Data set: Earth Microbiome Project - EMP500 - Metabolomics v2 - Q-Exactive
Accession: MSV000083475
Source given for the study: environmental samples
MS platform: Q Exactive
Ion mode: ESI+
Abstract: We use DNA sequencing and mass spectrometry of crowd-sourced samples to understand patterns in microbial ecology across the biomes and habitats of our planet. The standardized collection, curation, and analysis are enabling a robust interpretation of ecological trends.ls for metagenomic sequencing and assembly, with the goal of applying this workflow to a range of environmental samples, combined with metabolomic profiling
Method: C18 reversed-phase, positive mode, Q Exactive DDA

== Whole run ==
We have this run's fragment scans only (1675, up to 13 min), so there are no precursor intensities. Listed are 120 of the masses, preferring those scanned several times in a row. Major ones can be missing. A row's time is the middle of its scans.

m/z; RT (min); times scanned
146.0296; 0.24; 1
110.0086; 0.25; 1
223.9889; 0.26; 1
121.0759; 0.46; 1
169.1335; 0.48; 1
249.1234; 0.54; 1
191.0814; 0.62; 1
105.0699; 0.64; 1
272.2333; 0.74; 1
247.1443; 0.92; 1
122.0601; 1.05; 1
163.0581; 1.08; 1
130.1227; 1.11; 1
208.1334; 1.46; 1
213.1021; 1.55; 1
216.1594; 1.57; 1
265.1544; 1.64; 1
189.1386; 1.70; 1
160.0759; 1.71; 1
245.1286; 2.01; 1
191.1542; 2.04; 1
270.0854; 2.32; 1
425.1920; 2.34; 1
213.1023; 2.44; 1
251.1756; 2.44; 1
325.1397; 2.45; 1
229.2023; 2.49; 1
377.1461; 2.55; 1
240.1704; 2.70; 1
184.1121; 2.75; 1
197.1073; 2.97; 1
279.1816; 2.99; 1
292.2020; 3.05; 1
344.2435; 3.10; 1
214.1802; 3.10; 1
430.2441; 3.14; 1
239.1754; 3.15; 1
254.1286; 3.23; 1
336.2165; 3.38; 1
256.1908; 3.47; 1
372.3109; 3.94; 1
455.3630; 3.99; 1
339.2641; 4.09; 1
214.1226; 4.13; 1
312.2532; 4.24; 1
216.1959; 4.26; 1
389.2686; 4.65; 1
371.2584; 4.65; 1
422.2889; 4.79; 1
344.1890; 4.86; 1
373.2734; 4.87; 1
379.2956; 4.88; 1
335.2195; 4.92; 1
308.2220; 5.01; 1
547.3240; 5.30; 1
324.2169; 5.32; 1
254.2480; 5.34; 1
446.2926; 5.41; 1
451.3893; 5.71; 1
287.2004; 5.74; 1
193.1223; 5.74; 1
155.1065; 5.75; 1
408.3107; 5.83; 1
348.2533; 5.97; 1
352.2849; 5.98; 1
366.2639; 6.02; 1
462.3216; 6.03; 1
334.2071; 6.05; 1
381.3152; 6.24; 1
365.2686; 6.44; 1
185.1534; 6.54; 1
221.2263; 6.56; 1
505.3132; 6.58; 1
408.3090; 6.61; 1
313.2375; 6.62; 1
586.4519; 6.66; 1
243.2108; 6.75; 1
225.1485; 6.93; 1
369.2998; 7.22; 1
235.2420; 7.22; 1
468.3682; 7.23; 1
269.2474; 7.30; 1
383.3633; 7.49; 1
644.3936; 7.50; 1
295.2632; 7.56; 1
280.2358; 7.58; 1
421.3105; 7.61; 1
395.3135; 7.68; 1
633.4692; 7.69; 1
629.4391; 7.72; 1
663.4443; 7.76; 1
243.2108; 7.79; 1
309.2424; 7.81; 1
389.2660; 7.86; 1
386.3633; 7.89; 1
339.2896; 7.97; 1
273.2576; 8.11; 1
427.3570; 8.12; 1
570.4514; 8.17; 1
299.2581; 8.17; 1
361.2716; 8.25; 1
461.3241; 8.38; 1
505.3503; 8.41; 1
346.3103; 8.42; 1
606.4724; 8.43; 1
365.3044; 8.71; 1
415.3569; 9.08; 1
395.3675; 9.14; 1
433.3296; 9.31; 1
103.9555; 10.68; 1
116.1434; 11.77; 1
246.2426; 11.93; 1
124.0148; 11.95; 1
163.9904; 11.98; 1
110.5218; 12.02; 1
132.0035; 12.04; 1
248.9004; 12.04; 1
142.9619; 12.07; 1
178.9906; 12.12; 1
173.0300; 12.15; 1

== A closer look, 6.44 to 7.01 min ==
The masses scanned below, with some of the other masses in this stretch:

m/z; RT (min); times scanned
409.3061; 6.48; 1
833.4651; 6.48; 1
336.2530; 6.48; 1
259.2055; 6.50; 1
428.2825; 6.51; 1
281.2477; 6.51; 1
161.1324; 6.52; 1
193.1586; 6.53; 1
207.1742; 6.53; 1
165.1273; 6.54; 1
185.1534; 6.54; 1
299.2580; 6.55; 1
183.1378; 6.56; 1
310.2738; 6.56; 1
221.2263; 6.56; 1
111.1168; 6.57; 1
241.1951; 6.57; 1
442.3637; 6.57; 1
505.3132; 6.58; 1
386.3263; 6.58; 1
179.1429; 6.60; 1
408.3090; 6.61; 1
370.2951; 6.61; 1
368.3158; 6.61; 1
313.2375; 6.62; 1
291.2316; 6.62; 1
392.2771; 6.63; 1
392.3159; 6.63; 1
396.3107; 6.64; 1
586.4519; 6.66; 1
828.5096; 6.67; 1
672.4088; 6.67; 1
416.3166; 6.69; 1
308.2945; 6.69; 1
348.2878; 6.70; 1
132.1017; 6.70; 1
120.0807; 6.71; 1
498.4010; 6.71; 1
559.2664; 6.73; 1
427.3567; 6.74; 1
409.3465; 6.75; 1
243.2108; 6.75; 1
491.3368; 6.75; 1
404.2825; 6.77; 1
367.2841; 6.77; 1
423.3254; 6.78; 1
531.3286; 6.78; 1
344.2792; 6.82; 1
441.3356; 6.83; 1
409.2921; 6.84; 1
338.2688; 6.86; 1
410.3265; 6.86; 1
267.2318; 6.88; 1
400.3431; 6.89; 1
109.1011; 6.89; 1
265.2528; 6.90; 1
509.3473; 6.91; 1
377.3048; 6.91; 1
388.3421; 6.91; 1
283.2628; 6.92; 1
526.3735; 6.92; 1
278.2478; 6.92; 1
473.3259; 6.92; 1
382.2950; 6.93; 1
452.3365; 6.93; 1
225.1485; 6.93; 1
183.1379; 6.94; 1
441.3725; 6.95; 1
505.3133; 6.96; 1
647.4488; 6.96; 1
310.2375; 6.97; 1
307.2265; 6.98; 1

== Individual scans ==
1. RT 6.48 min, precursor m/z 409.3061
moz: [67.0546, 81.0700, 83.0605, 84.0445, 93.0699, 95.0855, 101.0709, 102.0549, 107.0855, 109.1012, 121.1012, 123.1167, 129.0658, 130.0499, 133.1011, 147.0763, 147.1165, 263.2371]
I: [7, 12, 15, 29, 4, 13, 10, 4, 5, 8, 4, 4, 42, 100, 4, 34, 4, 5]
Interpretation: C23H41N2O4+; most likely C23H40N2O4 as [M+H]+. No structure assigned. Class: Carboxylic acids and derivatives.
Annotated peaks:
- 67.0546 C5H7+
- 81.0700 C6H9+
- 83.0605 C4H7N2+
- 84.0445 C4H6NO+
- 93.0699 C7H9+
- 95.0855 C7H11+
- 101.0709 C4H9N2O+
- 102.0549 C4H8NO2+
- 107.0855 C8H11+
- 109.1012 C8H13+
- 129.0658 C5H9N2O2+
- 130.0499 C5H8NO3+
- 133.1011 C10H13+
- 147.0763 C5H11N2O3+
- 263.2371 C18H31O+

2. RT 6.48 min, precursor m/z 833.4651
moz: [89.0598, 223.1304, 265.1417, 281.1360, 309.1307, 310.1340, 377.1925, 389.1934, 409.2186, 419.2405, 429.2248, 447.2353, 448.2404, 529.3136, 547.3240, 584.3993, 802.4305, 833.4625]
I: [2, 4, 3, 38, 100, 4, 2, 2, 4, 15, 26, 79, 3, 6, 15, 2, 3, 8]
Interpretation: C43H70NaO14+; most likely C43H70O14 as [M+Na]+. No structure assigned.
Annotated peaks:
- 223.1304 C11H20NaO3+
- 281.1360 C13H22NaO5+
- 309.1307 C14H22NaO6+
- 419.2405 C22H36NaO6+
- 429.2248 C23H34NaO6+
- 447.2353 C23H36NaO7+
- 529.3136 C29H46NaO7+
- 547.3240 C29H48NaO8+
- 833.4625 precursor

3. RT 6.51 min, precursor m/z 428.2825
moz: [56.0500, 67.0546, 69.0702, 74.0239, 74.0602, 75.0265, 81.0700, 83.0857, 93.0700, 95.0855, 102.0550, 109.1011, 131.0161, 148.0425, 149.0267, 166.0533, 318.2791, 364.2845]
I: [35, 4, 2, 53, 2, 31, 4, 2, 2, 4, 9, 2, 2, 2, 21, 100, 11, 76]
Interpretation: C23H42NO4S+; most likely C23H41NO4S as [M+H]+. No structure assigned. Class: Carboxylic acids and derivatives.
Annotated peaks:
- 56.0500 C3H6N+
- 74.0239 C2H4NO2+
- 75.0265 C3H7S+
- 81.0700 C6H9+
- 95.0855 C7H11+
- 102.0550 C4H8NO2+
- 149.0267 C5H9O3S+
- 166.0533 C5H12NO3S+
- 318.2791 C21H36NO+
- 364.2845 C22H38NO3+ loss of CH4OS

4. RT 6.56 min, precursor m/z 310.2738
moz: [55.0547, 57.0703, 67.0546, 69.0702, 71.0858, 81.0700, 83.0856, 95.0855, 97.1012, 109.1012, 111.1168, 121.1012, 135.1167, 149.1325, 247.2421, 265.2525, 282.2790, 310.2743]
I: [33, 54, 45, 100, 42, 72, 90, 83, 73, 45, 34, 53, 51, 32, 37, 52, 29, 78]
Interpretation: Ion formula C19H36NO2+; adduct and structure open.
Annotated peaks:
- 55.0547 C4H7+
- 57.0703 C4H9+
- 67.0546 C5H7+
- 69.0702 C5H9+
- 71.0858 C5H11+
- 81.0700 C6H9+
- 83.0856 C6H11+
- 95.0855 C7H11+
- 97.1012 C7H13+
- 109.1012 C8H13+
- 111.1168 C8H15+
- 135.1167 C10H15+
- 149.1325 C11H17+
- 247.2421 C18H31+ loss of CH5NO2
- 265.2525 C18H33O+ loss of CH3NO
- 282.2790 C18H36NO+ loss of CO
- 310.2743 precursor

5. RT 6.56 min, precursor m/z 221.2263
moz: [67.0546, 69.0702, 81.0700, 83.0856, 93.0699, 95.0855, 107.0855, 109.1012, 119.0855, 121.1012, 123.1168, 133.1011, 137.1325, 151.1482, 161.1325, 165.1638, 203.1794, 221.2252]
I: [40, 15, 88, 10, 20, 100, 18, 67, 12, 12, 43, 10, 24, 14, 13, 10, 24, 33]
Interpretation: Ion formula C16H29+; adduct and structure open.
Annotated peaks:
- 67.0546 C5H7+
- 69.0702 C5H9+
- 81.0700 C6H9+
- 83.0856 C6H11+
- 93.0699 C7H9+
- 95.0855 C7H11+
- 107.0855 C8H11+
- 109.1012 C8H13+
- 123.1168 C9H15+ loss of C7H14
- 137.1325 C10H17+ loss of C6H12
- 151.1482 C11H19+ loss of C5H10
- 165.1638 C12H21+ loss of C4H8
- 221.2252 precursor

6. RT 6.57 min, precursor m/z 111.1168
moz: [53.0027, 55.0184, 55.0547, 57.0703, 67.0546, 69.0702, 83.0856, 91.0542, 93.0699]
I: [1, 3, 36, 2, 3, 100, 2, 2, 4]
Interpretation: Ion formula C8H15+; adduct and structure open.
Annotated peaks:
- 55.0547 C4H7+ loss of C4H8
- 69.0702 C5H9+ loss of C3H6

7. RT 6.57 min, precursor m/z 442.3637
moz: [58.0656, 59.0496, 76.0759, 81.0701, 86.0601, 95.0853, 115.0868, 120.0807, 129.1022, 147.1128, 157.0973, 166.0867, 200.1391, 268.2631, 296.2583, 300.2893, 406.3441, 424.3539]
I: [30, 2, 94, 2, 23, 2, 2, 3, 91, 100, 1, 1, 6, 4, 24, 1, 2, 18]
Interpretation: C24H48N3O4+; most likely C24H47N3O4 as [M+H]+. No structure assigned.
Annotated peaks:
- 58.0656 C3H8N+
- 76.0759 C3H10NO+
- 86.0601 C4H8NO+
- 129.1022 C6H13N2O+
- 147.1128 C6H15N2O2+
- 200.1391 C9H18N3O2+
- 268.2631 C17H34NO+
- 296.2583 C18H34NO2+
- 424.3539 C24H46N3O3+ loss of H2O

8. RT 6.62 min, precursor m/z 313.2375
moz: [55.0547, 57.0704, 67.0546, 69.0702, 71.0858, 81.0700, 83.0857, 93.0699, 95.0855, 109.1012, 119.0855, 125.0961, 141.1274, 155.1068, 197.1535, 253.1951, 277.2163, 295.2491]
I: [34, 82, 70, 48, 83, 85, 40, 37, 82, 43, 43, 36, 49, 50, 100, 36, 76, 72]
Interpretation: Tentatively the lipid FA 18:2;O2 (C18H32O4, [M+H]+).
Annotated peaks:
- 55.0547 C4H7+
- 57.0704 C4H9+
- 67.0546 C5H7+
- 69.0702 C5H9+
- 71.0858 C5H11+
- 81.0700 C6H9+
- 83.0857 C6H11+
- 93.0699 C7H9+
- 95.0855 C7H11+
- 109.1012 C8H13+
- 119.0855 C9H11+
- 125.0961 C8H13O+
- 141.1274 C9H17O+
- 155.1068 C9H15O2+
- 197.1535 C12H21O2+
- 277.2163 C18H29O2+ loss of 2 H2O

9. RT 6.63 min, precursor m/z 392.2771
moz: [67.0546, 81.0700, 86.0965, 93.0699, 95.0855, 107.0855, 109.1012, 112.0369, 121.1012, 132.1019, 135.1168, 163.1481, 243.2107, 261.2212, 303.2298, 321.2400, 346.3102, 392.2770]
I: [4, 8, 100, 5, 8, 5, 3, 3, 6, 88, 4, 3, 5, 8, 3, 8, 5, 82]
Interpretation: Tentatively the lipid FA 18:1;O amide of alanine (C21H39NO4, [M+Na]+). Another ion of the same compound would help confirm this.
Annotated peaks:
- 67.0546 C5H7+
- 81.0700 C6H9+
- 86.0965 C5H12N+
- 93.0699 C7H9+
- 95.0855 C7H11+
- 107.0855 C8H11+
- 132.1019 C6H14NO2+
- 243.2107 C18H27+
- 261.2212 C18H29O+
- 321.2400 C18H34NaO3+ loss of C3H5NO
- 392.2770 precursor

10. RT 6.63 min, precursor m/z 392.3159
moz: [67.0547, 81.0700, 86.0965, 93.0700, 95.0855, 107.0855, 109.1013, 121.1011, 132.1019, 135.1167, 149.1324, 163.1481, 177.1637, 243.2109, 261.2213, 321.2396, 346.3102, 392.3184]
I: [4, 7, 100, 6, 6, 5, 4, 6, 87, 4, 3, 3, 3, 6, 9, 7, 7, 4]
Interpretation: C24H42NO3+; most likely C24H41NO3 as [M+H]+. No structure assigned. Class: Carboxylic acids and derivatives.
Annotated peaks:
- 67.0547 C5H7+
- 81.0700 C6H9+
- 86.0965 C5H12N+
- 93.0700 C7H9+
- 95.0855 C7H11+
- 107.0855 C8H11+
- 132.1019 C6H14NO2+
- 135.1167 C10H15+
- 243.2109 C18H27+
- 261.2213 C18H29O+
- 346.3102 C23H40NO+ loss of CH2O2
- 392.3184 precursor

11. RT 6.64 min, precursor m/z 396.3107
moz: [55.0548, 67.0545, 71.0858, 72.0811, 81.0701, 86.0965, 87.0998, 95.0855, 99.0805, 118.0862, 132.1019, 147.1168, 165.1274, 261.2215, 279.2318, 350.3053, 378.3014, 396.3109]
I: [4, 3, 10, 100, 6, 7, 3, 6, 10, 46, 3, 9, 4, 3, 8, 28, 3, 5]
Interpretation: Level 3: related to FA 18:3 amide of norvaline, with +H2O (+18.0106 Da). (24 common, 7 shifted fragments) Ion formula C23H42NO4+. Likely change: water added: a hydrated form, or a less dehydrated ion of the same compound. The formula is firmer than the structure.
Annotated peaks:
- 55.0548 C4H7+
- 67.0545 C5H7+
- 71.0858 C5H11+
- 72.0811 C4H10N+
- 81.0701 C6H9+
- 95.0855 C7H11+
- 99.0805 C6H11O+
- 118.0862 C5H12NO2+
- 147.1168 C11H15+
- 165.1274 C11H17O+
- 261.2215 C18H29O+
- 279.2318 C18H31O2+
- 350.3053 C22H40NO2+ loss of CH2O2
- 378.3014 C23H40NO3+ loss of H2O
- 396.3109 precursor

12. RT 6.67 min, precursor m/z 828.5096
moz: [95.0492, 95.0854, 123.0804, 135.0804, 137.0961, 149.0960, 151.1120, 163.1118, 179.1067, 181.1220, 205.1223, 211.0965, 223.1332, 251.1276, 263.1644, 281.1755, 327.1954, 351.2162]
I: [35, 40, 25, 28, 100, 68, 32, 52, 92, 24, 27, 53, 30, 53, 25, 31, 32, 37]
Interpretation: Small ions: 163.1118 C11H15O+, 151.1120 C10H15O+, 149.0960 C10H13O+, 137.0961 C9H13O+, 135.0804 C9H11O+, 123.0804 C8H11O+, 95.0854 C7H11+, 95.0492 C6H7O+.

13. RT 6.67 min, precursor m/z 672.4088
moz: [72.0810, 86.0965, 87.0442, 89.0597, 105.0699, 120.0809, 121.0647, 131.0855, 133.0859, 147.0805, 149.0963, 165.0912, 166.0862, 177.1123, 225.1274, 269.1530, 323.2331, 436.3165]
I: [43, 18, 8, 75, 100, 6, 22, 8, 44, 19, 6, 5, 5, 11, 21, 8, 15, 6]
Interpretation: Best ion formula, uncertain: C33H63KNO10+. Another ion of the same compound would help confirm this.
Annotated peaks:
- 72.0810 C4H10N+
- 86.0965 C5H12N+
- 87.0442 C4H7O2+
- 89.0597 C4H9O2+
- 105.0699 C8H9+
- 120.0809 C8H10N+
- 121.0647 C8H9O+
- 131.0855 C10H11+
- 133.0859 C6H13O3+
- 147.0805 C10H11O+
- 149.0963 C10H13O+
- 165.0912 C10H13O2+
- 166.0862 C9H12NO2+
- 177.1123 C8H17O4+
- 225.1274 C16H17O+
- 269.1530 C18H21O2+

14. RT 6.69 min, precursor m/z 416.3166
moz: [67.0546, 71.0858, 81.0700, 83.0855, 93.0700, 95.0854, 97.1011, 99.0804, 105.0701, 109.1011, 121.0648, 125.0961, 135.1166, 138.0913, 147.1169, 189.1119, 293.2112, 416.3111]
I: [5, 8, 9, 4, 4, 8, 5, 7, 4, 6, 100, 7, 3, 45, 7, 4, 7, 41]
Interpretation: C26H42NO3+; most likely C26H41NO3 as [M+H]+. No structure assigned. Class: Phenols.
Annotated peaks:
- 67.0546 C5H7+
- 71.0858 C5H11+
- 81.0700 C6H9+
- 83.0855 C6H11+
- 93.0700 C7H9+
- 95.0854 C7H11+
- 97.1011 C7H13+
- 99.0804 C6H11O+
- 105.0701 C8H9+
- 109.1011 C8H13+
- 121.0648 C8H9O+
- 125.0961 C8H13O+
- 138.0913 C8H12NO+
- 147.1169 C11H15+
- 293.2112 C18H29O3+
- 416.3111 precursor

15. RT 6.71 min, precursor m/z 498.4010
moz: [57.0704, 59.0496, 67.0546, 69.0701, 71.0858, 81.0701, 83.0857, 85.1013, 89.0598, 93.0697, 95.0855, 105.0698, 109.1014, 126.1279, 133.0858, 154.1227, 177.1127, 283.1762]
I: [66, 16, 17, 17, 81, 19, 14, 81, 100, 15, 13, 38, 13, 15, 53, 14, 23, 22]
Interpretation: C25H56NO8+; most likely C25H52O8 as [M+NH4]+. No structure assigned.
Candidates for C25H52O8 [M+NH4]+, with the chance of each:
- CCCCCCCCCCCOCCOCCOCCOCCOCCOCCOCCO 47%
- other 53%
Annotated peaks:
- 57.0704 C4H9+
- 59.0496 C3H7O+
- 67.0546 C5H7+
- 69.0701 C5H9+
- 71.0858 C5H11+
- 81.0701 C6H9+
- 83.0857 C6H11+
- 85.1013 C6H13+
- 89.0598 C4H9O2+
- 93.0697 C7H9+
- 95.0855 C7H11+
- 105.0698 C8H9+
- 109.1014 C8H13+
- 133.0858 C6H13O3+
- 154.1227 C9H16NO+
- 177.1127 C8H17O4+

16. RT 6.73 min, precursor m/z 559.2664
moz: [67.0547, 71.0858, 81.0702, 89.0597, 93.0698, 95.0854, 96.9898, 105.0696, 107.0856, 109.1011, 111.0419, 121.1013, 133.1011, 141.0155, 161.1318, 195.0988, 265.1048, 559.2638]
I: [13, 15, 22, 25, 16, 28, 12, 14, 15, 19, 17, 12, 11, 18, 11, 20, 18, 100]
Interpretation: Small ions: 133.1011 C10H13+, 109.1011 C8H13+, 107.0856 C8H11+, 105.0696 C8H9+, 95.0854 C7H11+, 93.0698 C7H9+, 89.0597 C4H9O2+, 81.0702 C6H9+, 71.0858 C5H11+, 67.0547 C5H7+. Formula candidates: C32H40NaO7+, score 0.35.

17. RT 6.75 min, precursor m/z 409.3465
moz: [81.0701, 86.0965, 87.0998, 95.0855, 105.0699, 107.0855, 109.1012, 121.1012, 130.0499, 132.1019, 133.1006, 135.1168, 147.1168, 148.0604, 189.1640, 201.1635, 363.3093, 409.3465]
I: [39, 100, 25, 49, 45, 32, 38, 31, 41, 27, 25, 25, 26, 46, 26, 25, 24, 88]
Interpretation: Small ions: 148.0604 C5H10NO4+, 147.1168 C11H15+, 135.1168 C10H15+, 132.1019 C6H14NO2+, 130.0499 C5H8NO3+, 109.1012 C8H13+, 107.0855 C8H11+, 105.0699 C8H9+, 95.0855 C7H11+, 86.0965 C5H12N+, 81.0701 C6H9+.

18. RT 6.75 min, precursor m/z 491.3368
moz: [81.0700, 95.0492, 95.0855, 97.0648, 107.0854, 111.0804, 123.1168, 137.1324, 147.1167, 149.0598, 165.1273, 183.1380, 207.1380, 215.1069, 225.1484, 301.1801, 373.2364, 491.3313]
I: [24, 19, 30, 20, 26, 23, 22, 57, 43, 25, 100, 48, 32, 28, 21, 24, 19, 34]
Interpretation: Best ion formula, uncertain: C29H47O6+.
Annotated peaks:
- 81.0700 C6H9+
- 95.0492 C6H7O+
- 95.0855 C7H11+
- 97.0648 C6H9O+
- 107.0854 C8H11+
- 111.0804 C7H11O+
- 123.1168 C9H15+
- 137.1324 C10H17+
- 147.1167 C11H15+
- 149.0598 C9H9O2+
- 165.1273 C11H17O+
- 183.1380 C11H19O2+
- 207.1380 C13H19O2+
- 215.1069 C14H15O2+
- 225.1484 C13H21O3+
- 301.1801 C19H25O3+
- 373.2364 C23H33O4+
- 491.3313 precursor

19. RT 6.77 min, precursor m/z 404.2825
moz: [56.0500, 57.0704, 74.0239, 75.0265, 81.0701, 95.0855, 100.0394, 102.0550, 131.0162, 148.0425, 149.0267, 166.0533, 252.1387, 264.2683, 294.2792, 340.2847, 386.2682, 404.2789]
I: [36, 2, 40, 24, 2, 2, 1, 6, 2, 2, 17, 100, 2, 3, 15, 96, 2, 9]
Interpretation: C21H42NO4S+; most likely C21H41NO4S as [M+H]+. No structure assigned. Class: Carboxylic acids and derivatives.
Candidates for C21H41NO4S [M+H]+, with the chance of each:
- 2-(hexadecanoylamino)-4-methylsulfinylbutanoic acid, CCCCCCCCCCCCCCCC(=O)NC(CCS(C)=O)C(=O)O (in silico) 16%
- other 84%
Annotated peaks:
- 56.0500 C3H6N+
- 74.0239 C2H4NO2+
- 75.0265 C3H7S+
- 102.0550 C4H8NO2+
- 149.0267 C5H9O3S+
- 166.0533 C5H12NO3S+
- 294.2792 C19H36NO+
- 340.2847 C20H38NO3+ loss of CH4OS
- 404.2789 precursor

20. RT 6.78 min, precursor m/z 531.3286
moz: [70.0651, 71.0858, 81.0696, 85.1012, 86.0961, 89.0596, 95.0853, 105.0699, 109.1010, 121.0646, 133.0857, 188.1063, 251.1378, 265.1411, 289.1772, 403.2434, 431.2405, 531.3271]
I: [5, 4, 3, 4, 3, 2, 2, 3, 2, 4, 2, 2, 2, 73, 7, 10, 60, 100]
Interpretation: Best ion formula, uncertain: C29H48NaO7+.
Candidates for C29H48O7 [M+Na]+, with the chance of each:
- CCC(=O)C(CC)C1OC2(C=CC(O)C3(CCC(C)(C4CCC(O)(CC)C(C)O4)O3)O2)C(C)CC1C 15%
- other 85%
Annotated peaks:
- 71.0858 C5H11+
- 85.1012 C6H13+
- 121.0646 C8H9O+
- 265.1411 C13H22NaO4+
- 289.1772 C16H26NaO3+
- 431.2405 C23H36NaO6+
- 531.3271 precursor

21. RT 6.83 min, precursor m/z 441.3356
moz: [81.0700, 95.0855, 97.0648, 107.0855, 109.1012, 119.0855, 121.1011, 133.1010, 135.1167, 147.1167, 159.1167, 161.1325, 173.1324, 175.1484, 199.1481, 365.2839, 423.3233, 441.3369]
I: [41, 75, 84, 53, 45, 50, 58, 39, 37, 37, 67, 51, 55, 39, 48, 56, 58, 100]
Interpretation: Level 3: related to the [M+H-H2O]+ ion of Asiatic Acid, CC1CCC2(C(=O)O)CCC3(C)C(=CCC4C5(C)CC(O)C(O)C(C)(CO)C5CCC43C)C2C1C, with -CH2O (-30.0106 Da). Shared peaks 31, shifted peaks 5. That gives C29H45O3+. Treat the relationship as a lead only.
Annotated peaks:
- 81.0700 C6H9+
- 95.0855 C7H11+
- 107.0855 C8H11+
- 109.1012 C8H13+
- 119.0855 C9H11+
- 133.1010 C10H13+
- 135.1167 C10H15+
- 147.1167 C11H15+
- 159.1167 C12H15+
- 161.1325 C12H17+
- 173.1324 C13H17+
- 175.1484 C13H19+
- 199.1481 C15H19+
- 441.3369 precursor

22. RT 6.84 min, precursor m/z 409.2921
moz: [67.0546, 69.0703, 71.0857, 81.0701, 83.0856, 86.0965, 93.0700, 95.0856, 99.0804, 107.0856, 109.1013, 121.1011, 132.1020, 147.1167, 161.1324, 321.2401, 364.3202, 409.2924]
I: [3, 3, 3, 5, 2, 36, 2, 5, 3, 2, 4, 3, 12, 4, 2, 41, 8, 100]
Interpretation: Small ions: 161.1324 C12H17+, 147.1167 C11H15+, 132.1020 C6H14NO2+, 109.1013 C8H13+, 107.0856 C8H11+, 99.0804 C6H11O+, 95.0856 C7H11+, 93.0700 C7H9+, 86.0965 C5H12N+, 83.0856 C6H11+, 81.0701 C6H9+, 71.0857 C5H11+, 69.0703 C5H9+, 67.0546 C5H7+.

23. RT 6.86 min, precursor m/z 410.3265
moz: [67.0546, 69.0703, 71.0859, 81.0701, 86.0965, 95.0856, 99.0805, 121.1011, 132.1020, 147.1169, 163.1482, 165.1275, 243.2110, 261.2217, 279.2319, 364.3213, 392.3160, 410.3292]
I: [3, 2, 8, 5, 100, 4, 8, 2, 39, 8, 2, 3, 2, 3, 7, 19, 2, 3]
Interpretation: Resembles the [M+H]+ spectrum of FA 16:2 amide of leucine (m/z 366.3003); the precursor differs by +C2H4O. (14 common, 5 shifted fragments) Formula C24H43NO4, [M+H]+. Treat the relationship as a lead only.
Annotated peaks:
- 67.0546 C5H7+
- 69.0703 C5H9+
- 71.0859 C5H11+
- 81.0701 C6H9+
- 86.0965 C5H12N+
- 95.0856 C7H11+
- 99.0805 C6H11O+
- 132.1020 C6H14NO2+
- 147.1169 C11H15+
- 163.1482 C12H19+
- 165.1275 C11H17O+
- 261.2217 C18H29O+
- 279.2319 C18H31O2+
- 364.3213 C23H42NO2+ loss of CH2O2
- 410.3292 precursor

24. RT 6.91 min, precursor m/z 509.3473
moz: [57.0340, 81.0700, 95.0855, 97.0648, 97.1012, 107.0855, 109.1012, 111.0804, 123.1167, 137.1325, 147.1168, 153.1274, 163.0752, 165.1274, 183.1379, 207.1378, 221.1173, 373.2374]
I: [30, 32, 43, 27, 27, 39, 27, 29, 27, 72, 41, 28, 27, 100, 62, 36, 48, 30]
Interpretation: Best ion formula, uncertain: C29H49O7+.
Annotated peaks:
- 57.0340 C3H5O+
- 81.0700 C6H9+
- 95.0855 C7H11+
- 97.0648 C6H9O+
- 97.1012 C7H13+
- 107.0855 C8H11+
- 109.1012 C8H13+
- 111.0804 C7H11O+
- 123.1167 C9H15+
- 137.1325 C10H17+
- 147.1168 C11H15+
- 153.1274 C10H17O+
- 163.0752 C10H11O2+
- 165.1274 C11H17O+
- 183.1379 C11H19O2+
- 207.1378 C13H19O2+
- 221.1173 C13H17O3+

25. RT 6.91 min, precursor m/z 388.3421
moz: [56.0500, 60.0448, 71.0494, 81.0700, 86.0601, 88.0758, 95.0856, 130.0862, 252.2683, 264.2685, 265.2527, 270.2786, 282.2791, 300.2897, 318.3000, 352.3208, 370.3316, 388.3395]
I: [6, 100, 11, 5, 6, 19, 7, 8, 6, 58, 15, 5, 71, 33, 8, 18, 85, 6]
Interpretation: Lipid Cer 22:0;O3 (C22H45NO4, [M+H]+); chains and positions are not fixed.
Annotated peaks:
- 56.0500 C3H6N+
- 60.0448 C2H6NO+
- 71.0494 C4H7O+
- 81.0700 C6H9+
- 86.0601 C4H8NO+
- 88.0758 C4H10NO+
- 95.0856 C7H11+
- 130.0862 C6H12NO2+
- 252.2683 C17H34N+
- 270.2786 C17H36NO+
- 282.2791 C18H36NO+
- 300.2897 C18H38NO2+ loss of C4H8O2
- 318.3000 C18H40NO3+ loss of C4H6O
- 352.3208 C22H42NO2+ loss of 2 H2O
- 370.3316 C22H44NO3+ loss of H2O
- 388.3395 precursor

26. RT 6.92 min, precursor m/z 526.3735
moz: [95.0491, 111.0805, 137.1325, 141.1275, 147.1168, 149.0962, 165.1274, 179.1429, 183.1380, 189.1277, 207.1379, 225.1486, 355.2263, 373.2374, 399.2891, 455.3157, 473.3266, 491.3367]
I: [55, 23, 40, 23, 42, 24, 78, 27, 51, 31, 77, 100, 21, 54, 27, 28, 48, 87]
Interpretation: Best ion formula, uncertain: C29H52NO7+.
Annotated peaks:
- 95.0491 C6H7O+
- 111.0805 C7H11O+
- 137.1325 C10H17+
- 141.1275 C9H17O+
- 147.1168 C11H15+
- 149.0962 C10H13O+
- 165.1274 C11H17O+
- 179.1429 C12H19O+
- 183.1380 C11H19O2+
- 189.1277 C13H17O+
- 207.1379 C13H19O2+
- 225.1486 C13H21O3+
- 399.2891 C26H39O3+
- 455.3157 C29H43O4+
- 473.3266 C29H45O5+ loss of 2 H2O + NH3
- 491.3367 C29H47O6+ loss of H2O + NH3

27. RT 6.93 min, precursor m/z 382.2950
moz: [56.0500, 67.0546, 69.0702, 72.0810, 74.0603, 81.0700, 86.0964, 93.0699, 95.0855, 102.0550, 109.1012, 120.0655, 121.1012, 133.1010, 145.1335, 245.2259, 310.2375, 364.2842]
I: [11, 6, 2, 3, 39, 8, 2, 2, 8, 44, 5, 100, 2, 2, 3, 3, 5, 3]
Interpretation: Ion formula C22H40NO4+; adduct and structure open.
Annotated peaks:
- 56.0500 C3H6N+
- 67.0546 C5H7+
- 74.0603 C3H8NO+
- 81.0700 C6H9+
- 95.0855 C7H11+
- 102.0550 C4H8NO2+
- 109.1012 C8H13+
- 120.0655 C4H10NO3+
- 310.2375 C18H32NO3+ loss of C4H8O

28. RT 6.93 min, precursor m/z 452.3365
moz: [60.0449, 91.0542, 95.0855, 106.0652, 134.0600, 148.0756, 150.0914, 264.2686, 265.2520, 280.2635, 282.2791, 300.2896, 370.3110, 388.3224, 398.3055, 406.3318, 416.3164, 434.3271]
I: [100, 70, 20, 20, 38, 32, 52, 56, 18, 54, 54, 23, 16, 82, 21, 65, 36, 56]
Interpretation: C26H46NO5+; most likely C26H45NO5 as [M+H]+. No structure assigned.
Candidates for C26H45NO5 [M+H]+, with the chance of each:
- CCCCCCCCCCCCCCC(O)C(O)C(CO)NC(=O)C(O)c1ccccc1 (in silico) 23%
- other 77%
Annotated peaks:
- 60.0449 C2H6NO+
- 91.0542 C7H7+
- 95.0855 C7H11+
- 106.0652 C7H8N+
- 134.0600 C8H8NO+
- 148.0756 C9H10NO+
- 150.0914 C9H12NO+
- 264.2686 C18H34N+
- 265.2520 C18H33O+
- 280.2635 C18H34NO+
- 282.2791 C18H36NO+
- 300.2896 C18H38NO2+
- 370.3110 C25H40NO+
- 398.3055 C26H40NO2+ loss of 3 H2O
- 406.3318 C25H44NO3+ loss of CH2O2
- 416.3164 C26H42NO3+ loss of 2 H2O
- 434.3271 C26H44NO4+ loss of H2O

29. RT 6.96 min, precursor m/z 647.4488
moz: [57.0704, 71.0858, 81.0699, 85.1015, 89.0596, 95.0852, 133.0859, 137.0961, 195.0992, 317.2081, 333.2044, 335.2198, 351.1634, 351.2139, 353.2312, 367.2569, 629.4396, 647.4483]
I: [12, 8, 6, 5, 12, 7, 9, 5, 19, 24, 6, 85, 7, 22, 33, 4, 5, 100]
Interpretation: Ion formula C36H64NaO8+; adduct and structure open.
Annotated peaks:
- 57.0704 C4H9+
- 71.0858 C5H11+
- 81.0699 C6H9+
- 85.1015 C6H13+
- 95.0852 C7H11+
- 137.0961 C9H13O+
- 195.0992 C9H16NaO3+
- 317.2081 C18H30NaO3+
- 333.2044 C18H30NaO4+
- 335.2198 C18H32NaO4+
- 351.2139 C18H32NaO5+
- 353.2312 C20H33O5+
- 629.4396 C36H62NaO7+ loss of H2O
- 647.4483 precursor

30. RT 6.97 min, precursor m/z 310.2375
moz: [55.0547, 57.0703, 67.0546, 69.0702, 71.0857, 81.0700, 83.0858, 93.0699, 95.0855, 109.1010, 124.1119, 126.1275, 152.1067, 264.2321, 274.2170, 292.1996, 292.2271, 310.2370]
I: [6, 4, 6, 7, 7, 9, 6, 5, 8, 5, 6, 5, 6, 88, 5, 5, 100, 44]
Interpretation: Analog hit: bempedoic acid | CC(C)(CCCCCC(O)CCCCCC(C)(C)C(=O)O)C(=O)O | [M+H-2H2O]+ | delta +0.9952 | +N -CH. 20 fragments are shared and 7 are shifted. That gives C18H32NO3+. The link is tentative.
Annotated peaks:
- 55.0547 C4H7+
- 57.0703 C4H9+
- 67.0546 C5H7+
- 69.0702 C5H9+
- 81.0700 C6H9+
- 83.0858 C6H11+
- 93.0699 C7H9+
- 95.0855 C7H11+
- 109.1010 C8H13+
- 124.1119 C8H14N+
- 126.1275 C8H16N+
- 264.2321 C17H30NO+ loss of CH2O2
- 274.2170 C18H28NO+ loss of 2 H2O
- 292.2271 C18H30NO2+ loss of H2O
- 310.2370 precursor

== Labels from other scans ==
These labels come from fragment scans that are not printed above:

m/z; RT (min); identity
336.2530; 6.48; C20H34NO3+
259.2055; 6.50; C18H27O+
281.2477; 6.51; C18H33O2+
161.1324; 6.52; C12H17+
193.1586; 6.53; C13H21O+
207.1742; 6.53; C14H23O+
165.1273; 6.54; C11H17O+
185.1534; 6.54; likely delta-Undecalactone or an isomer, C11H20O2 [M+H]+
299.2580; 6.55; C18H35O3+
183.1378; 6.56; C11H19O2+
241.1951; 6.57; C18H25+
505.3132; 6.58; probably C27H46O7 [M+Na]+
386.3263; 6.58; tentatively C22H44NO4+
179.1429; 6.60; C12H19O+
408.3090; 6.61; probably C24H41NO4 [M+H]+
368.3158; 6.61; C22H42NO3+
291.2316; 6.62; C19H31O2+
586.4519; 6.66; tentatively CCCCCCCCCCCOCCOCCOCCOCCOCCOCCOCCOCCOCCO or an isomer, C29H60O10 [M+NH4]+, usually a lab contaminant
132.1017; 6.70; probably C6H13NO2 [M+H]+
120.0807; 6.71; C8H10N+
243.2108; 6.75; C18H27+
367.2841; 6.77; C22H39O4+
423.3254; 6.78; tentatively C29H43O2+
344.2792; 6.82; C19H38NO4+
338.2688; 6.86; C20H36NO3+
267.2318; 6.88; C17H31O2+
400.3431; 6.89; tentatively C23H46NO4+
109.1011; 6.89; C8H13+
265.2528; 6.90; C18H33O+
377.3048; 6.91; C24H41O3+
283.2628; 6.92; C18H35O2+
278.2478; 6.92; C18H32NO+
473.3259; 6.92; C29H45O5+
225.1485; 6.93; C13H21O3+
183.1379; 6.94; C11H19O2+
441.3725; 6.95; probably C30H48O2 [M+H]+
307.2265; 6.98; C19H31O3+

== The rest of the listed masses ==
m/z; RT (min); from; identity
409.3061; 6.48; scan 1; probably C23H40N2O4 [M+H]+
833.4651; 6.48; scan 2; probably C43H70O14 [M+Na]+
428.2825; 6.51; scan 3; probably C23H41NO4S [M+H]+
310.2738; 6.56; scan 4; C19H36NO2+
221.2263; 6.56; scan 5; C16H29+
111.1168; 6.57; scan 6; C8H15+
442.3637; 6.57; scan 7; probably C24H47N3O4 [M+H]+
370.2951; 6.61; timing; probably [M+H]+ of the molecule that gives 392.2771 (tentatively FA 18:1;O amide of alanine)
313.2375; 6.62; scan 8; tentatively FA 18:2;O2, C18H32O4 [M+H]+
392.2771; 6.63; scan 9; tentatively FA 18:1;O amide of alanine, C21H39NO4 [M+Na]+
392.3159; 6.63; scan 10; probably C24H41NO3 [M+H]+
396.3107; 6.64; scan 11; C23H42NO4+
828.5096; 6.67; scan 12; unknown
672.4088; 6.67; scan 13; tentatively C33H63KNO10+
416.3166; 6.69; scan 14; probably C26H41NO3 [M+H]+
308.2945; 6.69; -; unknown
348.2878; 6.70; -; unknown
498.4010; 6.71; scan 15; probably C25H52O8 [M+NH4]+
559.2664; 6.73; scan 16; unknown
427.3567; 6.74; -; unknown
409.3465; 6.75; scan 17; unknown
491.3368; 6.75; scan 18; tentatively C29H47O6+
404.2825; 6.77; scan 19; probably C21H41NO4S [M+H]+
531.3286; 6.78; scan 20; tentatively C29H48NaO7+
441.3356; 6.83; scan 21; C29H45O3+
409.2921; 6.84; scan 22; unknown
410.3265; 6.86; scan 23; probably C24H43NO4 [M+H]+
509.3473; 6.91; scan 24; tentatively C29H49O7+
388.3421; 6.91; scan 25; Cer 22:0;O3, C22H45NO4 [M+H]+
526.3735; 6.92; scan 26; tentatively C29H52NO7+
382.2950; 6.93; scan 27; C22H40NO4+
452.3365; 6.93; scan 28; probably C26H45NO5 [M+H]+
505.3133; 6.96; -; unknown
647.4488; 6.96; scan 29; C36H64NaO8+
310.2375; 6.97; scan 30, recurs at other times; C18H32NO3+ (perhaps background, or a peak's tail)

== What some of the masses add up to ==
- At 6.63 min, 2 masses probably come from one molecule, tentatively FA 18:1;O amide of alanine (C21H39NO4): 392.2771 [M+Na]+ and 370.2951 [M+H]+.